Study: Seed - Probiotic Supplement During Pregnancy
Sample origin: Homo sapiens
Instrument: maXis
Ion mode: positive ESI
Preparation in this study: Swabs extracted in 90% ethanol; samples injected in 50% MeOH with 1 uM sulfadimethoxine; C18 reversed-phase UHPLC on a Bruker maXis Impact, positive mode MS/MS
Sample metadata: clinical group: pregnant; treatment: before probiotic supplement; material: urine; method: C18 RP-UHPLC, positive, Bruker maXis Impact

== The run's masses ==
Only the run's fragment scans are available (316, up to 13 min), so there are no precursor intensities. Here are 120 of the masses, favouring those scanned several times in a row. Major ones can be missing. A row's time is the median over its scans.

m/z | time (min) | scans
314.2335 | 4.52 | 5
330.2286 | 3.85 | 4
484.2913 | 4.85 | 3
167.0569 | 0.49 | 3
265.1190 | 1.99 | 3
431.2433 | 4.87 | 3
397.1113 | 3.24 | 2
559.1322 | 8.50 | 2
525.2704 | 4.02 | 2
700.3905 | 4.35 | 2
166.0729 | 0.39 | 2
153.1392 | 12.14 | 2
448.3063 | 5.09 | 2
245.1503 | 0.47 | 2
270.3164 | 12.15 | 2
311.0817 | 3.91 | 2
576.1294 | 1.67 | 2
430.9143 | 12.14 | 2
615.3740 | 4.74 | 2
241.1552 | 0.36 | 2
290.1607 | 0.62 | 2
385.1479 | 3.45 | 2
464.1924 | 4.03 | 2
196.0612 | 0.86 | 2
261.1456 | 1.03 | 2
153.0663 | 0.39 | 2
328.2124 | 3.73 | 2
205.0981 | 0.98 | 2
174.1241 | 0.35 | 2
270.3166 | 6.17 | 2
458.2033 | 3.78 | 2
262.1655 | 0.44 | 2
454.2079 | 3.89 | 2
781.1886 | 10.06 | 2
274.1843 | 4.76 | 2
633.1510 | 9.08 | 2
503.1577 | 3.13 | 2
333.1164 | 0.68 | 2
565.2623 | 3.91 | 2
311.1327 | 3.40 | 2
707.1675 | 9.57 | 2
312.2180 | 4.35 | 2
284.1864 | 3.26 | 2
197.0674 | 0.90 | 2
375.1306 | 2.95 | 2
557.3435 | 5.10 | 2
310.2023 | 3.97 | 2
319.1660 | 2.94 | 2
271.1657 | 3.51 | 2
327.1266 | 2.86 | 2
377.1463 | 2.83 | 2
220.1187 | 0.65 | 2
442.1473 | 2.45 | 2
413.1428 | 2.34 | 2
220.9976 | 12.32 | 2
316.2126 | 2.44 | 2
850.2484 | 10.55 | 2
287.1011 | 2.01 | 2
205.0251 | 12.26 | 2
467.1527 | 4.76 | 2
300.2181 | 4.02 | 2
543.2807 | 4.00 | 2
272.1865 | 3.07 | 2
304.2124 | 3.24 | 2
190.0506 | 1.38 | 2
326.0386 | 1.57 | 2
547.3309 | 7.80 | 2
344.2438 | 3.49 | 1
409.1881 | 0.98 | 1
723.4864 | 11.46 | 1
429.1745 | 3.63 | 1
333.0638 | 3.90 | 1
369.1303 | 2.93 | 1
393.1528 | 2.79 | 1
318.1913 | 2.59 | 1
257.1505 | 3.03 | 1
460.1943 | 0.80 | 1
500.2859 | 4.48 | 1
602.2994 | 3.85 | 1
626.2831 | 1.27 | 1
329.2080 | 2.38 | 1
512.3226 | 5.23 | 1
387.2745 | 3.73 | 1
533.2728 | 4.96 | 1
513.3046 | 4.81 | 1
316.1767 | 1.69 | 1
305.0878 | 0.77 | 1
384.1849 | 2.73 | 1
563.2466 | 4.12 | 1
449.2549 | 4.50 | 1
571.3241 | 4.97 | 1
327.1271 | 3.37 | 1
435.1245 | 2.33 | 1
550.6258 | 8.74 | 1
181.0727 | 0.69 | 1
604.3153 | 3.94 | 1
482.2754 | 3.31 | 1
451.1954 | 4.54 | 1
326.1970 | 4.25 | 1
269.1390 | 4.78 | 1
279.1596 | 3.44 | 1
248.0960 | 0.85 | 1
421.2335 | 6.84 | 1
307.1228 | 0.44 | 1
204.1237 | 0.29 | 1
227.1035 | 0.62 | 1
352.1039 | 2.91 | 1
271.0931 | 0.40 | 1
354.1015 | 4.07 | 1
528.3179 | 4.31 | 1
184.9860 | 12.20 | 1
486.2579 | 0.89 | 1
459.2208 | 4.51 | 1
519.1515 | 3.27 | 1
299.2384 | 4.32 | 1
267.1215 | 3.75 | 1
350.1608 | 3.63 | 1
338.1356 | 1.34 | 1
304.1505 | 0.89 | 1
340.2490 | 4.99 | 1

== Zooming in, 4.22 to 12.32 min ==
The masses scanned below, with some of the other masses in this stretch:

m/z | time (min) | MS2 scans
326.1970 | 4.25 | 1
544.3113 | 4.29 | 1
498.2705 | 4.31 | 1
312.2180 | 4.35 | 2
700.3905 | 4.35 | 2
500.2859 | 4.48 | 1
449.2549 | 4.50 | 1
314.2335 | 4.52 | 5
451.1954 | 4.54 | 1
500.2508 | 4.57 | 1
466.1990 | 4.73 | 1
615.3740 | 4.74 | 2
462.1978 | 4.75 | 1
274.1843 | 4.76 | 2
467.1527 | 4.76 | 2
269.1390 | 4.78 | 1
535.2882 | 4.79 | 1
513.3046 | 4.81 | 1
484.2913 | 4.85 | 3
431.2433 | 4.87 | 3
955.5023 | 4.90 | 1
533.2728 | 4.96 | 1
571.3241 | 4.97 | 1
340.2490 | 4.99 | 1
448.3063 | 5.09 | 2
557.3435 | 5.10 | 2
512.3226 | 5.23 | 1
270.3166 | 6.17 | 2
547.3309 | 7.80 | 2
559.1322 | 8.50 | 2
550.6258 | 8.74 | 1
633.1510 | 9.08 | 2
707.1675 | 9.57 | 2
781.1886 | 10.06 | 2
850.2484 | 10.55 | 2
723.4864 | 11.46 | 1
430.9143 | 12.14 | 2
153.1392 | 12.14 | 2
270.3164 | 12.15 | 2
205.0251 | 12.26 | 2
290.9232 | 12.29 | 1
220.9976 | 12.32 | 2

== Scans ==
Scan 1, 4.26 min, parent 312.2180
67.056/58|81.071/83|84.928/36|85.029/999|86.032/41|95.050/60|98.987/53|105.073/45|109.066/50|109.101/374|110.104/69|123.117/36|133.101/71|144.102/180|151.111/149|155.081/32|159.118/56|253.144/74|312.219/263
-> Level 3: CAR 10:2 | C17H29NO4 | [M+H]+.
Peak assignments:
- m/z 312.219 C17H30NO4+ precursor
- m/z 253.144 C14H21O4+ (C3H9N lost)
- m/z 159.118 C12H15+
- m/z 144.102 C7H14NO2+
- m/z 133.101 C10H13+
- m/z 109.101 C8H13+
- m/z 109.066 C7H9O+
- m/z 95.050 C6H7O+
- m/z 85.029 C4H5O2+
- m/z 81.071 C6H9+
- m/z 67.056 C5H7+

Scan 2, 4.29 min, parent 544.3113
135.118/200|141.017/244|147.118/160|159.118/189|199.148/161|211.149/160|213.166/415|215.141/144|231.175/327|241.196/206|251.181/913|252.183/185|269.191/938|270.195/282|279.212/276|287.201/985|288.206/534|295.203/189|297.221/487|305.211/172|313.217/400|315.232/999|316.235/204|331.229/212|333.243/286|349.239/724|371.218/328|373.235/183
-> Ion formula probably C27H46NO10+. A better scan would help confirm this.
Peak assignments:
- m/z 349.239 C21H33O4+
- m/z 333.243 C21H33O3+
- m/z 331.229 C21H31O3+
- m/z 315.232 C21H31O2+
- m/z 305.211 C19H29O3+
- m/z 287.201 C19H27O2+
- m/z 279.212 C21H27+
- m/z 269.191 C19H25O+
- m/z 251.181 C19H23+
- m/z 241.196 C18H25+
- m/z 231.175 C16H23O+
- m/z 211.149 C16H19+
- m/z 199.148 C15H19+
- m/z 159.118 C12H15+
- m/z 147.118 C11H15+
- m/z 135.118 C10H15+

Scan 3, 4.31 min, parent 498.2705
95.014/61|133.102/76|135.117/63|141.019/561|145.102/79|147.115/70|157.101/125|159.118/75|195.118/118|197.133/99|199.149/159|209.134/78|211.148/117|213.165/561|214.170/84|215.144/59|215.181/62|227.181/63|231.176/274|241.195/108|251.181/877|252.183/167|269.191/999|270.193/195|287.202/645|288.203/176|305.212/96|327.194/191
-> Ion C25H40NO9+, likely [M+NH4]+ of C25H36O9; structure open. Likely class: Steroids and steroid derivatives.
Peak assignments:
- m/z 305.212 C19H29O3+
- m/z 287.202 C19H27O2+
- m/z 269.191 C19H25O+
- m/z 251.181 C19H23+
- m/z 241.195 C18H25+
- m/z 231.176 C16H23O+
- m/z 227.181 C17H23+
- m/z 215.181 C16H23+
- m/z 215.144 C15H19O+
- m/z 213.165 C16H21+
- m/z 211.148 C16H19+
- m/z 209.134 C16H17+
- m/z 199.149 C15H19+
- m/z 197.133 C15H17+
- m/z 195.118 C15H15+
- m/z 159.118 C12H15+
- m/z 157.101 C12H13+
- m/z 145.102 C11H13+
- m/z 141.019 C6H5O4+
- m/z 135.117 C10H15+
- m/z 133.102 C10H13+
- m/z 95.014 C5H3O2+
Chance of each structure for C25H36O9 [M+NH4]+:
- 11-Oxo-androsterone glucuronide, CC12CC(=O)C3C(CCC4CC(OC5OC(C(=O)O)C(O)C(O)C5O)CCC43C)C1CCC2=O 0.10
- other 0.90

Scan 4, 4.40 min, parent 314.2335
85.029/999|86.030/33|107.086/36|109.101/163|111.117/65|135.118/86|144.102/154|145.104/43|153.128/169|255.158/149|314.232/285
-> Composition C17H32NO4+; not identified further. Likely class: Fatty Acyls.
Peak assignments:
- m/z 314.232 C17H32NO4+ precursor
- m/z 153.128 C10H17O+
- m/z 144.102 C7H14NO2+
- m/z 135.118 C10H15+
- m/z 111.117 C8H15+
- m/z 109.101 C8H13+
- m/z 85.029 C4H5O2+

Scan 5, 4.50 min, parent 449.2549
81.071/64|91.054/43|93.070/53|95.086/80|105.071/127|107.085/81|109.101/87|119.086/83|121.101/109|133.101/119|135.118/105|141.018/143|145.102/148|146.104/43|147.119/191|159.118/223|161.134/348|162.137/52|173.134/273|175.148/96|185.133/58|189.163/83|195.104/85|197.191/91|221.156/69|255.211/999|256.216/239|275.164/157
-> Composition C25H37O7+; not identified further.

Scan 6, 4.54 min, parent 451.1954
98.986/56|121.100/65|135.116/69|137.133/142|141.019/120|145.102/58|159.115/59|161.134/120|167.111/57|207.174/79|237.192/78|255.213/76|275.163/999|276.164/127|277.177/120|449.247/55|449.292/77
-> Ion formula probably C21H32NaO9+.
Peak assignments:
- m/z 275.163 C15H24NaO3+
- m/z 255.213 C19H27+
- m/z 161.134 C12H17+
- m/z 145.102 C11H13+
- m/z 141.019 C6H5O4+
- m/z 137.133 C10H17+

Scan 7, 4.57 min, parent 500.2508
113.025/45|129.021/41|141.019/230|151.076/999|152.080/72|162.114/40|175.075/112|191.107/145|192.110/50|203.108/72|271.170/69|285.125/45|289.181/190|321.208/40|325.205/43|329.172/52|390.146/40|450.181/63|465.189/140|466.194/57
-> Ion C24H38NO10+, likely [M+NH4]+ of C24H34O10; structure open.
Peak assignments:
- m/z 289.181 C18H25O3+
- m/z 271.170 C18H23O2+
- m/z 203.108 C13H15O2+
- m/z 191.107 C12H15O2+
- m/z 162.114 C7H16NO3+
- m/z 151.076 C9H11O2+
- m/z 141.019 C6H5O4+

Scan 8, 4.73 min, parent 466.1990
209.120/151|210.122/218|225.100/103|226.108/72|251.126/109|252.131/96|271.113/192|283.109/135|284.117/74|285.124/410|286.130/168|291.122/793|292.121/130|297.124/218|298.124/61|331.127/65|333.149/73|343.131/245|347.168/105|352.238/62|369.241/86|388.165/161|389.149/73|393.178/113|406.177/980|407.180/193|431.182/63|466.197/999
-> Ion formula probably C25H28N3O6+. Likely class: Tetrapyrroles and derivatives.
Peak assignments:
- m/z 466.197 C25H28N3O6+ precursor
- m/z 406.177 C23H24N3O4+ (C2H4O2 lost)
- m/z 388.165 C20H24N2O6+•
- m/z 343.131 C18H19N2O5+
- m/z 333.149 C22H21O3+
- m/z 298.124 C21H16NO+
- m/z 297.124 C17H17N2O3+
- m/z 292.121 C18H16N2O2+•
- m/z 291.122 C14H17N3O4+•
- m/z 285.124 C16H17N2O3+
- m/z 283.109 C16H15N2O3+
- m/z 271.113 C20H15O+
- m/z 251.126 C9H19N2O6+
- m/z 226.108 C11H16NO4+
- m/z 225.100 C11H15NO4+•
- m/z 209.120 C15H15N+•

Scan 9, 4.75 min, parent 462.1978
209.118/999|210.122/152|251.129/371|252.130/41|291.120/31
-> Ion C20H32NO11+, likely [M+NH4]+ of C20H28O11; structure open.
Peak assignments:
- m/z 251.129 C14H19O4+
- m/z 209.118 C12H17O3+

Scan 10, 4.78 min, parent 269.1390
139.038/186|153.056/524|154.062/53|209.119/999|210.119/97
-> Ion C14H21O5+, likely [M+H]+ of C14H20O5; structure open. A better scan would help confirm this.
Peak assignments:
- m/z 209.119 C12H17O3+ (C2H4O2 lost)
Chance of each structure for C14H20O5 [M+H]+:
- CCCCCc1oc(CCC(=O)O)c(C(=O)O)c1C 0.29
- other 0.71

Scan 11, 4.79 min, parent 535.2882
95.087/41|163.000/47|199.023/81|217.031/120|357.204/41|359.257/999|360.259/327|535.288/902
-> Composition C27H44NaO9+; not identified further. A better scan would help confirm this.
Peak assignments:
- m/z 535.288 C27H44NaO9+ precursor
- m/z 359.257 C21H36NaO3+
- m/z 357.204 C20H30NaO4+
- m/z 199.023 C6H8NaO6+
- m/z 163.000 C6H4NaO4+

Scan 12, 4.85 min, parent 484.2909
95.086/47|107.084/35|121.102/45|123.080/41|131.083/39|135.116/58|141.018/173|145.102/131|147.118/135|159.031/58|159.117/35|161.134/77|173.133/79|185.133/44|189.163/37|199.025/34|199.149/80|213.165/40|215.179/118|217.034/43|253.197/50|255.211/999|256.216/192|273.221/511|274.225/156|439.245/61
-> [M+NH4]+ of C25H38O8; probably Androsterone glucuronide, CC12CCC3C(CCC4CC(OC5OC(C(=O)O)C(O)C(O)C5O)CCC43C)C1CCC2=O or a near isomer. Likely class: Steroids and steroid derivatives. This ion alone may not settle the call.
Peak assignments:
- m/z 255.211 C19H27+
- m/z 253.197 C19H25+
- m/z 213.165 C16H21+
- m/z 199.149 C15H19+
- m/z 185.133 C14H17+
- m/z 173.133 C13H17+
- m/z 161.134 C12H17+
- m/z 147.118 C11H15+
- m/z 145.102 C11H13+
- m/z 141.018 C6H5O4+
- m/z 123.080 C8H11O+
- m/z 121.102 C9H13+
- m/z 95.086 C7H11+

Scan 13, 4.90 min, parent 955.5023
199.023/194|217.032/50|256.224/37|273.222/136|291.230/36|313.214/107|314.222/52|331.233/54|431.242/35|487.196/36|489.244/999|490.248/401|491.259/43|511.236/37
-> Elutes with scan 12, and the two masses fit one molecule, C25H38O8, as [M+NH4]+ there and [2M+Na]+ here. That would make the ion C50H76NaO16+.
Peak assignments:
- m/z 313.214 C19H30NaO2+
- m/z 273.222 C19H29O+
- m/z 217.032 C6H10NaO7+
- m/z 199.023 C6H8NaO6+

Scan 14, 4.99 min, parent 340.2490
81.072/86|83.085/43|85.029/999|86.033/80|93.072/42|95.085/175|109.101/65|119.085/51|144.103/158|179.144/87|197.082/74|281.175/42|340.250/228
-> CAR 12:2, C19H33NO4, [M+H]+; acylcarnitine by its class-specific fragments. The chain is known only by its carbons and double bonds.
Peak assignments:
- m/z 340.250 C19H34NO4+ precursor
- m/z 197.082 C10H13O4+
- m/z 179.144 C12H19O+
- m/z 144.103 C7H14NO2+
- m/z 109.101 C8H13+
- m/z 95.085 C7H11+
- m/z 85.029 C4H5O2+
- m/z 83.085 C6H11+

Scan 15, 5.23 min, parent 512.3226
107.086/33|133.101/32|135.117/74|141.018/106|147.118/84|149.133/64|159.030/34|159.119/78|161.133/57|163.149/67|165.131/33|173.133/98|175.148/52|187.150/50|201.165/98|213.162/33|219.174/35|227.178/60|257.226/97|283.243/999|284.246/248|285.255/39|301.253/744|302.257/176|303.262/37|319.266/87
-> Ion C27H46NO8+, likely [M+NH4]+ of C27H42O8; structure open. Likely class: Steroids and steroid derivatives.
Peak assignments:
- m/z 301.253 C21H33O+
- m/z 283.243 C21H31+
- m/z 201.165 C15H21+
- m/z 175.148 C13H19+
- m/z 173.133 C13H17+
- m/z 163.149 C12H19+
- m/z 161.133 C12H17+
- m/z 149.133 C11H17+
- m/z 147.118 C11H15+
- m/z 141.018 C6H5O4+
- m/z 135.117 C10H15+
Chance of each structure for C27H42O8 [M+NH4]+:
- CC(=O)C1CCC2C3CCC4CC(OC5OC(C(=O)O)C(O)C(O)C5O)CCC4(C)C3CCC12C (in silico) 0.19
- other 0.81

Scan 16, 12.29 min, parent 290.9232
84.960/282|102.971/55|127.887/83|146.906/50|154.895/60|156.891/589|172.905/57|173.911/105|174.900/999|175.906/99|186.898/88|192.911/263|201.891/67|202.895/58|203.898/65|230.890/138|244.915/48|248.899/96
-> Likely inorganic or metal-containing ion.

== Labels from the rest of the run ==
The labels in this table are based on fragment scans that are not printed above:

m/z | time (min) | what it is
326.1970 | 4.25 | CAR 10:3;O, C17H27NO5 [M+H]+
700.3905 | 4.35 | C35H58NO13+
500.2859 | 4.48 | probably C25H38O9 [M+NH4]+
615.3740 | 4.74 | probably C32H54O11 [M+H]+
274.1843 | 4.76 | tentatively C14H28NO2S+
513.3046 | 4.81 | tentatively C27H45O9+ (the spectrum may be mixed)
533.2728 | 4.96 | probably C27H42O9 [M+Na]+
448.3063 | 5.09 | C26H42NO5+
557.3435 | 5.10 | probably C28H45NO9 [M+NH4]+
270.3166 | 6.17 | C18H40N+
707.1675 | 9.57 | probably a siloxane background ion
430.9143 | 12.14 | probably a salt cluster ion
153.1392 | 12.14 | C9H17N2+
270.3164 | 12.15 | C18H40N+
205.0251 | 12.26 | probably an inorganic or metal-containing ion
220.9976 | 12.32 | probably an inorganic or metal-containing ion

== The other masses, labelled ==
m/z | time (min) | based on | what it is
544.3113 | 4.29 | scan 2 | tentatively C27H46NO10+
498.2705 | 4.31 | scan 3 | probably C25H36O9 [M+NH4]+
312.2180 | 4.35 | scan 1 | CAR 10:2, C17H29NO4 [M+H]+
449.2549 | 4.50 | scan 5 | probably C25H37O7+
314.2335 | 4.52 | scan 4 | C17H32NO4+
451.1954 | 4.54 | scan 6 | tentatively C21H32NaO9+
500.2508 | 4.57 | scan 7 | probably C24H34O10 [M+NH4]+
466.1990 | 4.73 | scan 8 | tentatively C25H28N3O6+
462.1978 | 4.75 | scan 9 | probably C20H28O11 [M+NH4]+
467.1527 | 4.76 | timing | probably [M+Na]+ of the molecule that gives 462.1978 (C20H28O11)
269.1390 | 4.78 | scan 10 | probably C14H20O5 [M+H]+
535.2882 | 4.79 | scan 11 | probably C27H44NaO9+
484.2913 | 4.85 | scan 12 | likely Androsterone glucuronide or an isomer, C25H38O8 [M+NH4]+
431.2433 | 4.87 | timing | probably [M+H-2H2O]+ of the molecule that gives 484.2913 (likely Androsterone glucuronide or an isomer)
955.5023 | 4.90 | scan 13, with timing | probably [2M+Na]+ of the molecule that gives 484.2913 (likely Androsterone glucuronide or an isomer)
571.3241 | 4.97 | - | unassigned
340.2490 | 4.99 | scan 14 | CAR 12:2, C19H33NO4 [M+H]+
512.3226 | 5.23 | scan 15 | probably C27H42O8 [M+NH4]+
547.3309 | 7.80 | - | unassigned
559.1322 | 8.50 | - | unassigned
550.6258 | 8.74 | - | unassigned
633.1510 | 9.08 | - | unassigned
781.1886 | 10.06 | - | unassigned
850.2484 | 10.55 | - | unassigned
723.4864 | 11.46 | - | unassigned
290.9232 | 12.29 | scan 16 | probably an inorganic or metal-containing ion

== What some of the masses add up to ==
- At 4.75 min, 2 masses probably come from one molecule, C20H28O11: 462.1978 [M+NH4]+ and 467.1527 [M+Na]+.
- At 4.85 min, 3 masses probably come from one molecule, likely Androsterone glucuronide or an isomer (C25H38O8): 484.2913 [M+NH4]+, 431.2433 [M+H-2H2O]+ and 955.5023 [2M+Na]+.